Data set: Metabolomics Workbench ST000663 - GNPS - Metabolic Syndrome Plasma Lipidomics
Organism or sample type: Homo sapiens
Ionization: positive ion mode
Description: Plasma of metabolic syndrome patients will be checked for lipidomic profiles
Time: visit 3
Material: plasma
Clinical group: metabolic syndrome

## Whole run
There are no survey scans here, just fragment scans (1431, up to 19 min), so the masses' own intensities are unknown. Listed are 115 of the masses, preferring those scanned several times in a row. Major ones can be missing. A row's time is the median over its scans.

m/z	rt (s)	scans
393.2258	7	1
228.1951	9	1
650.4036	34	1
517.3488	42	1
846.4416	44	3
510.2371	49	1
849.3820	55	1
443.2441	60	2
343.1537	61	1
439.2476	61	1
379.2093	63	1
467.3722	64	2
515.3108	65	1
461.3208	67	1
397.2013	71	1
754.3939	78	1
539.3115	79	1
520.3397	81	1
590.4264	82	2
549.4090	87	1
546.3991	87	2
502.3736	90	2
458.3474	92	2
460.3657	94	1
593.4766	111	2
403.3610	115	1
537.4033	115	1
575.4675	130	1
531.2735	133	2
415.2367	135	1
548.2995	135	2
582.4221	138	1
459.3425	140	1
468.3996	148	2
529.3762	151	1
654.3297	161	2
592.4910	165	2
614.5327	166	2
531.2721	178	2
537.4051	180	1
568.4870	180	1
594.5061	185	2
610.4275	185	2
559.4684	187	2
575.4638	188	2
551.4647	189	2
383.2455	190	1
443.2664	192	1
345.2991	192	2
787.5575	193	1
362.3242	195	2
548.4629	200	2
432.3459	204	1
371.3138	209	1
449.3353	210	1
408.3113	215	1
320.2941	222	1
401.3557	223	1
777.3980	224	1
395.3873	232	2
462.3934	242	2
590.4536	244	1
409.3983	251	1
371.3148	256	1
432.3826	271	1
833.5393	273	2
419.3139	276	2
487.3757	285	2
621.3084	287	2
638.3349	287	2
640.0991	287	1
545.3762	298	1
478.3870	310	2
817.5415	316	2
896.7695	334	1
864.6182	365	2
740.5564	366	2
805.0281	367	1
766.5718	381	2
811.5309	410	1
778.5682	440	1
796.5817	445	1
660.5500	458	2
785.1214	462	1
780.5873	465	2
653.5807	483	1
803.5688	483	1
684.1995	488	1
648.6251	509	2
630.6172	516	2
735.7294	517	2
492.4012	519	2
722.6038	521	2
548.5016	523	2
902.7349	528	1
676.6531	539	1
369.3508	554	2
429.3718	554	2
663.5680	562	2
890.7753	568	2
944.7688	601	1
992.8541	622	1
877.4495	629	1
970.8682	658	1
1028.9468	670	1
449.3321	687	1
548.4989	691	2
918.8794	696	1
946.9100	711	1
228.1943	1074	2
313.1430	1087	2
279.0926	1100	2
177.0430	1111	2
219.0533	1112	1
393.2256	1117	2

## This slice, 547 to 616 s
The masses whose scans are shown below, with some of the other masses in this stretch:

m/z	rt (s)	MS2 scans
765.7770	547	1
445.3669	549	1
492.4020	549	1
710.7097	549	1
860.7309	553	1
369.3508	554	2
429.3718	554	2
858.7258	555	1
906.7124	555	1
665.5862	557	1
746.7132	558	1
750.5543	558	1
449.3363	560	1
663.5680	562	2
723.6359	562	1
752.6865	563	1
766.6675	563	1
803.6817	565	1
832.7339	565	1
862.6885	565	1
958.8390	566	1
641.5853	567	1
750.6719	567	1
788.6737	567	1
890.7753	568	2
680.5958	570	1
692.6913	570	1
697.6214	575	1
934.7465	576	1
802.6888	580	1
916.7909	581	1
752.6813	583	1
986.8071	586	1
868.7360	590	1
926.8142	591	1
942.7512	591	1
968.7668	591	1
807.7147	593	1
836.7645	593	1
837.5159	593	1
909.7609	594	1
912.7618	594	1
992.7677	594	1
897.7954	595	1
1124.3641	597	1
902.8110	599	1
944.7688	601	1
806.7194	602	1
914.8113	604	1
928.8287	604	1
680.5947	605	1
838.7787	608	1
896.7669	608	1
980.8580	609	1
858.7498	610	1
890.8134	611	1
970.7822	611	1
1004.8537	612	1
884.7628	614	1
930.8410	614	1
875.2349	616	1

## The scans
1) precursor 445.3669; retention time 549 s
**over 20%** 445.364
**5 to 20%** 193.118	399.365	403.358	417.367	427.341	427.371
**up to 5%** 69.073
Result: Ion formula probably C29H49O3+. A better scan would help confirm this.

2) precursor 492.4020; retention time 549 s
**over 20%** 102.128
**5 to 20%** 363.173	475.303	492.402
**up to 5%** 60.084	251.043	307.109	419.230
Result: Ion formula probably C30H54NO4+. A better scan would help confirm this. Confidence 0.79.

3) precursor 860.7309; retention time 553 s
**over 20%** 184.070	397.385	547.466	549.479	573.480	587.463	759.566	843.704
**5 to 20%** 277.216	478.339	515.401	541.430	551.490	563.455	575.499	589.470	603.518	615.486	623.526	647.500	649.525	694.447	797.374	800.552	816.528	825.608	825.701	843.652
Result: Composition C53H98NO7+; not identified further. A better scan would help confirm this.

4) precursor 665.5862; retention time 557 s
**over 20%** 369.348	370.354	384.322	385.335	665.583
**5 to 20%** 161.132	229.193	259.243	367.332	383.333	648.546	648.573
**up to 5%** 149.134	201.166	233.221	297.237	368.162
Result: Ion formula probably C45H77O3+. Confidence 0.73.
Assigned peaks: m/z 161.132 C12H17+ | m/z 229.193 C17H25+ | m/z 259.243 C19H31+ | m/z 369.348 C27H45+ | m/z 665.583 C45H77O3+ precursor

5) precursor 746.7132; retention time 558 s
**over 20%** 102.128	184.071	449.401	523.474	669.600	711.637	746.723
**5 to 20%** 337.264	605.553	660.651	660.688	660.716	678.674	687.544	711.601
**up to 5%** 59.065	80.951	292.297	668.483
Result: Precursor loses C3H2O3 to 660.716. By mass alone: 102.128 C6H16N+.

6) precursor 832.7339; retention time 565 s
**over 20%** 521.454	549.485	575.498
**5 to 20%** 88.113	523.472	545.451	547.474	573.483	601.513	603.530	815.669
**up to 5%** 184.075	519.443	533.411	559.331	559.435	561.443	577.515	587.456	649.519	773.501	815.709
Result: Level 3: TG 49:3 | C52H94O6 | [M+NH4]+. Sum composition; the individual chains are not resolved.
Assigned peaks: m/z 521.454 C33H61O4+ | m/z 523.472 C33H63O4+ | m/z 547.474 C35H63O4+ | m/z 549.485 C35H65O4+ | m/z 573.483 C37H65O4+ | m/z 575.498 C37H67O4+ | m/z 603.530 C39H71O4+

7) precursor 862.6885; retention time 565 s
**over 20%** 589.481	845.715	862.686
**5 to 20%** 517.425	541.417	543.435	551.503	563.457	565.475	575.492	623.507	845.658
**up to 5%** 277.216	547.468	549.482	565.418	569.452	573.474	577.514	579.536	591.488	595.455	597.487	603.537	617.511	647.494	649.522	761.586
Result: Composition C55H92NO6+; not identified further. Confidence 0.94. Class: Glycerolipids.
Assigned peaks: m/z 277.216 C18H29O2+ | m/z 517.425 C33H57O4+ | m/z 547.468 C35H63O4+ | m/z 551.503 C35H67O4+ | m/z 563.457 C34H61NO5+• | m/z 569.452 C37H61O4+ | m/z 575.492 C36H65NO4+• | m/z 577.514 C37H69O4+ | m/z 589.481 C37H65O5+ | m/z 597.487 C39H65O4+ | m/z 617.511 C39H69O5+ | m/z 623.507 C37H69NO6+• | m/z 649.522 C43H69O4+ | m/z 845.658 C55H89O6+ | m/z 862.686 C55H92NO6+ precursor

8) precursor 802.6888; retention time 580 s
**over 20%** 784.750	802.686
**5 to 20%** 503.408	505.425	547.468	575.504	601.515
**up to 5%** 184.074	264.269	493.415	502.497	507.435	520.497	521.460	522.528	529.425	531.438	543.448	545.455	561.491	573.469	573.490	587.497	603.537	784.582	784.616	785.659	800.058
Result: Composition C50H92NO6+; not identified further. Confidence 0.99. Class: Glycerolipids.
Assigned peaks: m/z 264.269 C18H34N+ | m/z 502.497 C34H64NO+ | m/z 503.408 C32H55O4+ | m/z 505.425 C32H57O4+ | m/z 529.425 C34H57O4+ | m/z 531.438 C34H59O4+ | m/z 545.455 C35H61O4+ | m/z 547.468 C35H63O4+ | m/z 573.490 C37H65O4+ | m/z 575.504 C37H67O4+ | m/z 601.515 C39H69O4+ | m/z 603.537 C39H71O4+ | m/z 785.659 C50H89O6+ | m/z 802.686 C50H92NO6+ precursor

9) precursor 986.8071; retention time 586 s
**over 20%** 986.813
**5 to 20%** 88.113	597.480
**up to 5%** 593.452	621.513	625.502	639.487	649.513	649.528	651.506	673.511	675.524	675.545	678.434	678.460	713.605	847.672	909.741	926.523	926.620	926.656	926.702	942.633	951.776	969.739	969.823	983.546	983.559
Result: Ion formula probably C64H108NO6+. A better scan would help confirm this.

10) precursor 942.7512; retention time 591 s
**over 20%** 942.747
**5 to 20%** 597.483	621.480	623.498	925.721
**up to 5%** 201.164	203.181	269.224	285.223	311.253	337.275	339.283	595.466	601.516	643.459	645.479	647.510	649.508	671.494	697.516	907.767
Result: Lipid: TG 58:11 (C61H96O6, [M+NH4]+).
Assigned peaks: m/z 201.164 C15H21+ | m/z 269.224 C20H29+ | m/z 597.483 C39H65O4+ | m/z 601.516 C39H69O4+ | m/z 623.498 C41H67O4+ | m/z 643.459 C42H61NO4+• | m/z 671.494 C44H65NO4+• | m/z 697.516 C47H69O4+ | m/z 925.721 C61H97O6+ | m/z 942.747 C61H100NO6+ precursor

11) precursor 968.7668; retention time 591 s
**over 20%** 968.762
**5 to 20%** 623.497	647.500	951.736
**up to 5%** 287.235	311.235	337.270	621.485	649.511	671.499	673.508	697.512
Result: Lipid: TG 60:12 (C63H98O6, [M+NH4]+).
Assigned peaks: m/z 287.235 C20H31O+ | m/z 621.485 C41H65O4+ | m/z 647.500 C43H67O4+ | m/z 671.499 C45H67O4+ | m/z 951.736 C63H99O6+ | m/z 968.762 C63H102NO6+ precursor

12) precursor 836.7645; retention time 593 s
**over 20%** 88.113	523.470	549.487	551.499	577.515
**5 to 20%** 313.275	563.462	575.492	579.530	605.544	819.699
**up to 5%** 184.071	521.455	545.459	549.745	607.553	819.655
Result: Composition C52H102NO6+; not identified further. Confidence 0.93. Class: Glycerolipids.
Assigned peaks: m/z 523.470 C33H63O4+ | m/z 549.487 C35H65O4+ | m/z 551.499 C35H67O4+ | m/z 577.515 C37H69O4+ | m/z 579.530 C37H71O4+

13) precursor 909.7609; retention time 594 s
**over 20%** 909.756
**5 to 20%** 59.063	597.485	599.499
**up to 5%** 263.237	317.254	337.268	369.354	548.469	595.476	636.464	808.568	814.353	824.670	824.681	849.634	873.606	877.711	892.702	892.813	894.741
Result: Composition C57H101N2O6+; not identified further. Another ion of the same compound would help confirm this. Confidence 0.92.
Assigned peaks: m/z 263.237 C18H31O+ | m/z 337.268 C16H37N2O5+ | m/z 595.476 C35H65NO6+• | m/z 824.670 C52H90NO6+ | m/z 877.711 C56H95NO6+• | m/z 909.756 C57H101N2O6+ precursor

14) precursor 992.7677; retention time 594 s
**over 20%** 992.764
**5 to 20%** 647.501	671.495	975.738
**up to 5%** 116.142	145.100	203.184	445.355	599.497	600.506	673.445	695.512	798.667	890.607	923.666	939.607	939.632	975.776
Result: Ion C65H102NO6+, likely [M+NH4]+ of C65H98O6; structure open. Confidence 0.92. Class: Glycerolipids.
Assigned peaks: m/z 145.100 C11H13+ | m/z 600.506 C39H68O4+• | m/z 647.501 C43H67O4+ | m/z 673.445 C43H61O6+ | m/z 975.738 C65H99O6+ | m/z 992.764 C65H102NO6+ precursor

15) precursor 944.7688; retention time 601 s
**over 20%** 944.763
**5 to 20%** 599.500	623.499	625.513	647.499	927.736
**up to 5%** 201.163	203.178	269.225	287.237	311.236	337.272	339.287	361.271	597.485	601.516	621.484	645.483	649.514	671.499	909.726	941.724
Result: [M+NH4]+ of TG 58:10, C61H98O6 (rule-based lipid annotation).
Assigned peaks: m/z 203.178 C15H23+ | m/z 269.225 C20H29+ | m/z 287.237 C20H31O+ | m/z 311.236 C22H31O+ | m/z 337.272 C21H37O3+ | m/z 339.287 C21H39O3+ | m/z 597.485 C39H65O4+ | m/z 599.500 C39H67O4+ | m/z 601.516 C39H69O4+ | m/z 621.484 C41H65O4+ | m/z 623.499 C41H67O4+ | m/z 625.513 C41H69O4+ | m/z 645.483 C43H65O4+ | m/z 647.499 C43H67O4+ | m/z 649.514 C43H69O4+ | m/z 671.499 C45H67O4+ | m/z 927.736 C61H99O6+ | m/z 944.763 C61H102NO6+ precursor

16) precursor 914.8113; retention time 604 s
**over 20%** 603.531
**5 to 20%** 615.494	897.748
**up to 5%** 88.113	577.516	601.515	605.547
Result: Ion C58H108NO6+, likely [M+NH4]+ of C58H104O6; structure open. Confidence 0.99. Class: Glycerolipids.
Assigned peaks: m/z 601.515 C39H69O4+ | m/z 603.531 C39H71O4+ | m/z 605.547 C39H73O4+ | m/z 615.494 C39H67O5+

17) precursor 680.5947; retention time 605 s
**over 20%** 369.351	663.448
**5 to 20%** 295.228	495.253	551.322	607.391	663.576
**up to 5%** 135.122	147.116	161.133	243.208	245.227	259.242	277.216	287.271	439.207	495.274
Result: Ion C45H78NO3+, likely [M+NH4]+ of C45H74O3; structure open. Confidence 0.98. Class: Steroids and steroid derivatives.
Assigned peaks: m/z 161.133 C12H17+ | m/z 369.351 C27H45+

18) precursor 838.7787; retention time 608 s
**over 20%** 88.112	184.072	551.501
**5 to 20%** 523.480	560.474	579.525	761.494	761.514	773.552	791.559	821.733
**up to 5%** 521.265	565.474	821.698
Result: Composition C52H104NO6+; not identified further. Confidence 0.90. Class: Glycerolipids. A better scan would help confirm this.
Assigned peaks: m/z 551.501 C35H67O4+

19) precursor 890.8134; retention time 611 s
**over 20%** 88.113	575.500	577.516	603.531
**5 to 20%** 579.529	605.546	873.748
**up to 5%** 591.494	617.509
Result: Composition C56H108NO6+; not identified further. Confidence 1.00. Class: Glycerolipids.
Assigned peaks: m/z 575.500 C37H67O4+ | m/z 577.516 C37H69O4+ | m/z 603.531 C39H71O4+ | m/z 605.546 C39H73O4+

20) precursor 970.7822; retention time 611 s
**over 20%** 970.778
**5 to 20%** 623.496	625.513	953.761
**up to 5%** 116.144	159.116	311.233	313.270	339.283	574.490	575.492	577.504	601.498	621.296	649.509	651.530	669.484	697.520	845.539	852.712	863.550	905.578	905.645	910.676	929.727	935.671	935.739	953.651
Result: Composition C63H104NO6+; not identified further. Confidence 0.99. Class: Glycerolipids.
Assigned peaks: m/z 159.116 C12H15+ | m/z 601.498 C42H65O2+ | m/z 625.513 C41H69O4+ | m/z 649.509 C42H67NO4+• | m/z 651.530 C43H71O4+ | m/z 669.484 C45H65O4+ | m/z 697.520 C47H69O4+ | m/z 953.761 C63H101O6+ | m/z 970.778 C63H104NO6+ precursor

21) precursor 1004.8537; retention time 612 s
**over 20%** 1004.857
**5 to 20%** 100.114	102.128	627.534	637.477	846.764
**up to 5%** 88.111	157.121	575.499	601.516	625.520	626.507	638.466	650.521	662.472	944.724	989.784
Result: Ion formula probably C65H114NO6+. A better scan would help confirm this. Confidence 0.73.
Assigned peaks: m/z 88.111 C5H14N+ | m/z 102.128 C6H16N+ | m/z 157.121 C9H17O2+ | m/z 575.499 C37H67O4+ | m/z 601.516 C39H69O4+ | m/z 625.520 C41H69O4+ | m/z 627.534 C41H71O4+ | m/z 637.477 C41H65O5+ | m/z 650.521 C43H70O4+• | m/z 846.764 C57H100NO3+ | m/z 1004.857 C65H114NO6+ precursor

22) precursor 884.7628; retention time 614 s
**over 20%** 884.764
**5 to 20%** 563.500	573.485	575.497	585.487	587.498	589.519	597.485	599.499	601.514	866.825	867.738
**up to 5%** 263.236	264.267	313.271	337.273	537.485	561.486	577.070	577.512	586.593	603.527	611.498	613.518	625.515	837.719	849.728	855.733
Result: Composition C56H102NO6+; not identified further. Confidence 0.99. Class: Glycerolipids.
Assigned peaks: m/z 263.236 C18H31O+ | m/z 264.267 C18H34N+ | m/z 337.273 C21H37O3+ | m/z 537.485 C34H65O4+ | m/z 561.486 C36H65O4+ | m/z 563.500 C36H67O4+ | m/z 573.485 C37H65O4+ | m/z 585.487 C38H65O4+ | m/z 586.593 C40H76NO+ | m/z 587.498 C38H67O4+ | m/z 589.519 C38H69O4+ | m/z 597.485 C39H65O4+ | m/z 599.499 C39H67O4+ | m/z 601.514 C39H69O4+ | m/z 611.498 C40H67O4+ | m/z 613.518 C40H69O4+ | m/z 625.515 C41H69O4+ | m/z 849.728 C56H97O5+ | m/z 855.733 C54H97NO6+• | m/z 867.738 C56H99O6+ | m/z 884.764 C56H102NO6+ precursor

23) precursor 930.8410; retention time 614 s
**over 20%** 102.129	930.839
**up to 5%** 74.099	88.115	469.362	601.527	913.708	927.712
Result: Ion formula probably C59H112NO6+. A better scan would help confirm this.

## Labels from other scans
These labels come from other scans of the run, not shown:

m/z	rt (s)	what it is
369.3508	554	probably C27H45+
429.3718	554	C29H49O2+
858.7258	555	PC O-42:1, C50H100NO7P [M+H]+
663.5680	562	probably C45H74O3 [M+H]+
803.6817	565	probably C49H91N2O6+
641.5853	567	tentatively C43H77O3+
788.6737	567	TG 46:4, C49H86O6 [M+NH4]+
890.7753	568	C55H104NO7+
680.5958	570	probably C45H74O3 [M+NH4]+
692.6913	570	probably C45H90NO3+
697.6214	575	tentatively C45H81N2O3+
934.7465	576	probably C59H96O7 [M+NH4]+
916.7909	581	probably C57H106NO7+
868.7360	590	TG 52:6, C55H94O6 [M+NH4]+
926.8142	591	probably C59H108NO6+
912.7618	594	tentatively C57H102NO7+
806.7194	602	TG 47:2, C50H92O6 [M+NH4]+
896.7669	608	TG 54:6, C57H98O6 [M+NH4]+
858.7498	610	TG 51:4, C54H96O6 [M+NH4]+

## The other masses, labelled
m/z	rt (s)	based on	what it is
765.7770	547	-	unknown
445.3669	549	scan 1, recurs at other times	tentatively C29H49O3+ (perhaps background, or a peak's tail)
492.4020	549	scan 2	tentatively C30H54NO4+
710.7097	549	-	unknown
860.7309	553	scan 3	probably C53H98NO7+
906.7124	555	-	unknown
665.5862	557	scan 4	tentatively C45H77O3+
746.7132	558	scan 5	unknown
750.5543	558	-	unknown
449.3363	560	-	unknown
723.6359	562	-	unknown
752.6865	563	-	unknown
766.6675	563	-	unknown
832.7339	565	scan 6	TG 49:3, C52H94O6 [M+NH4]+
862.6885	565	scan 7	C55H92NO6+
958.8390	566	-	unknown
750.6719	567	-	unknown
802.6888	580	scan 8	C50H92NO6+
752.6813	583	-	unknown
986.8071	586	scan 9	tentatively C64H108NO6+
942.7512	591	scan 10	TG 58:11, C61H96O6 [M+NH4]+
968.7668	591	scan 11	TG 60:12, C63H98O6 [M+NH4]+
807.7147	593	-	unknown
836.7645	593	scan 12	C52H102NO6+
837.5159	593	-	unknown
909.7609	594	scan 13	probably C57H101N2O6+
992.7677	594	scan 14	probably C65H98O6 [M+NH4]+
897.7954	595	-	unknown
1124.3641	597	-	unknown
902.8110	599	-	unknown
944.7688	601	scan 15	TG 58:10, C61H98O6 [M+NH4]+
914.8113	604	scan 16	probably C58H104O6 [M+NH4]+
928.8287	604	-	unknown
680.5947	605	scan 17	probably C45H74O3 [M+NH4]+
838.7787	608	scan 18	probably C52H104NO6+
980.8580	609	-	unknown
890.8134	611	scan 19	C56H108NO6+
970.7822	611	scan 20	C63H104NO6+
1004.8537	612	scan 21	tentatively C65H114NO6+
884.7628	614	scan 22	C56H102NO6+
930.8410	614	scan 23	tentatively C59H112NO6+
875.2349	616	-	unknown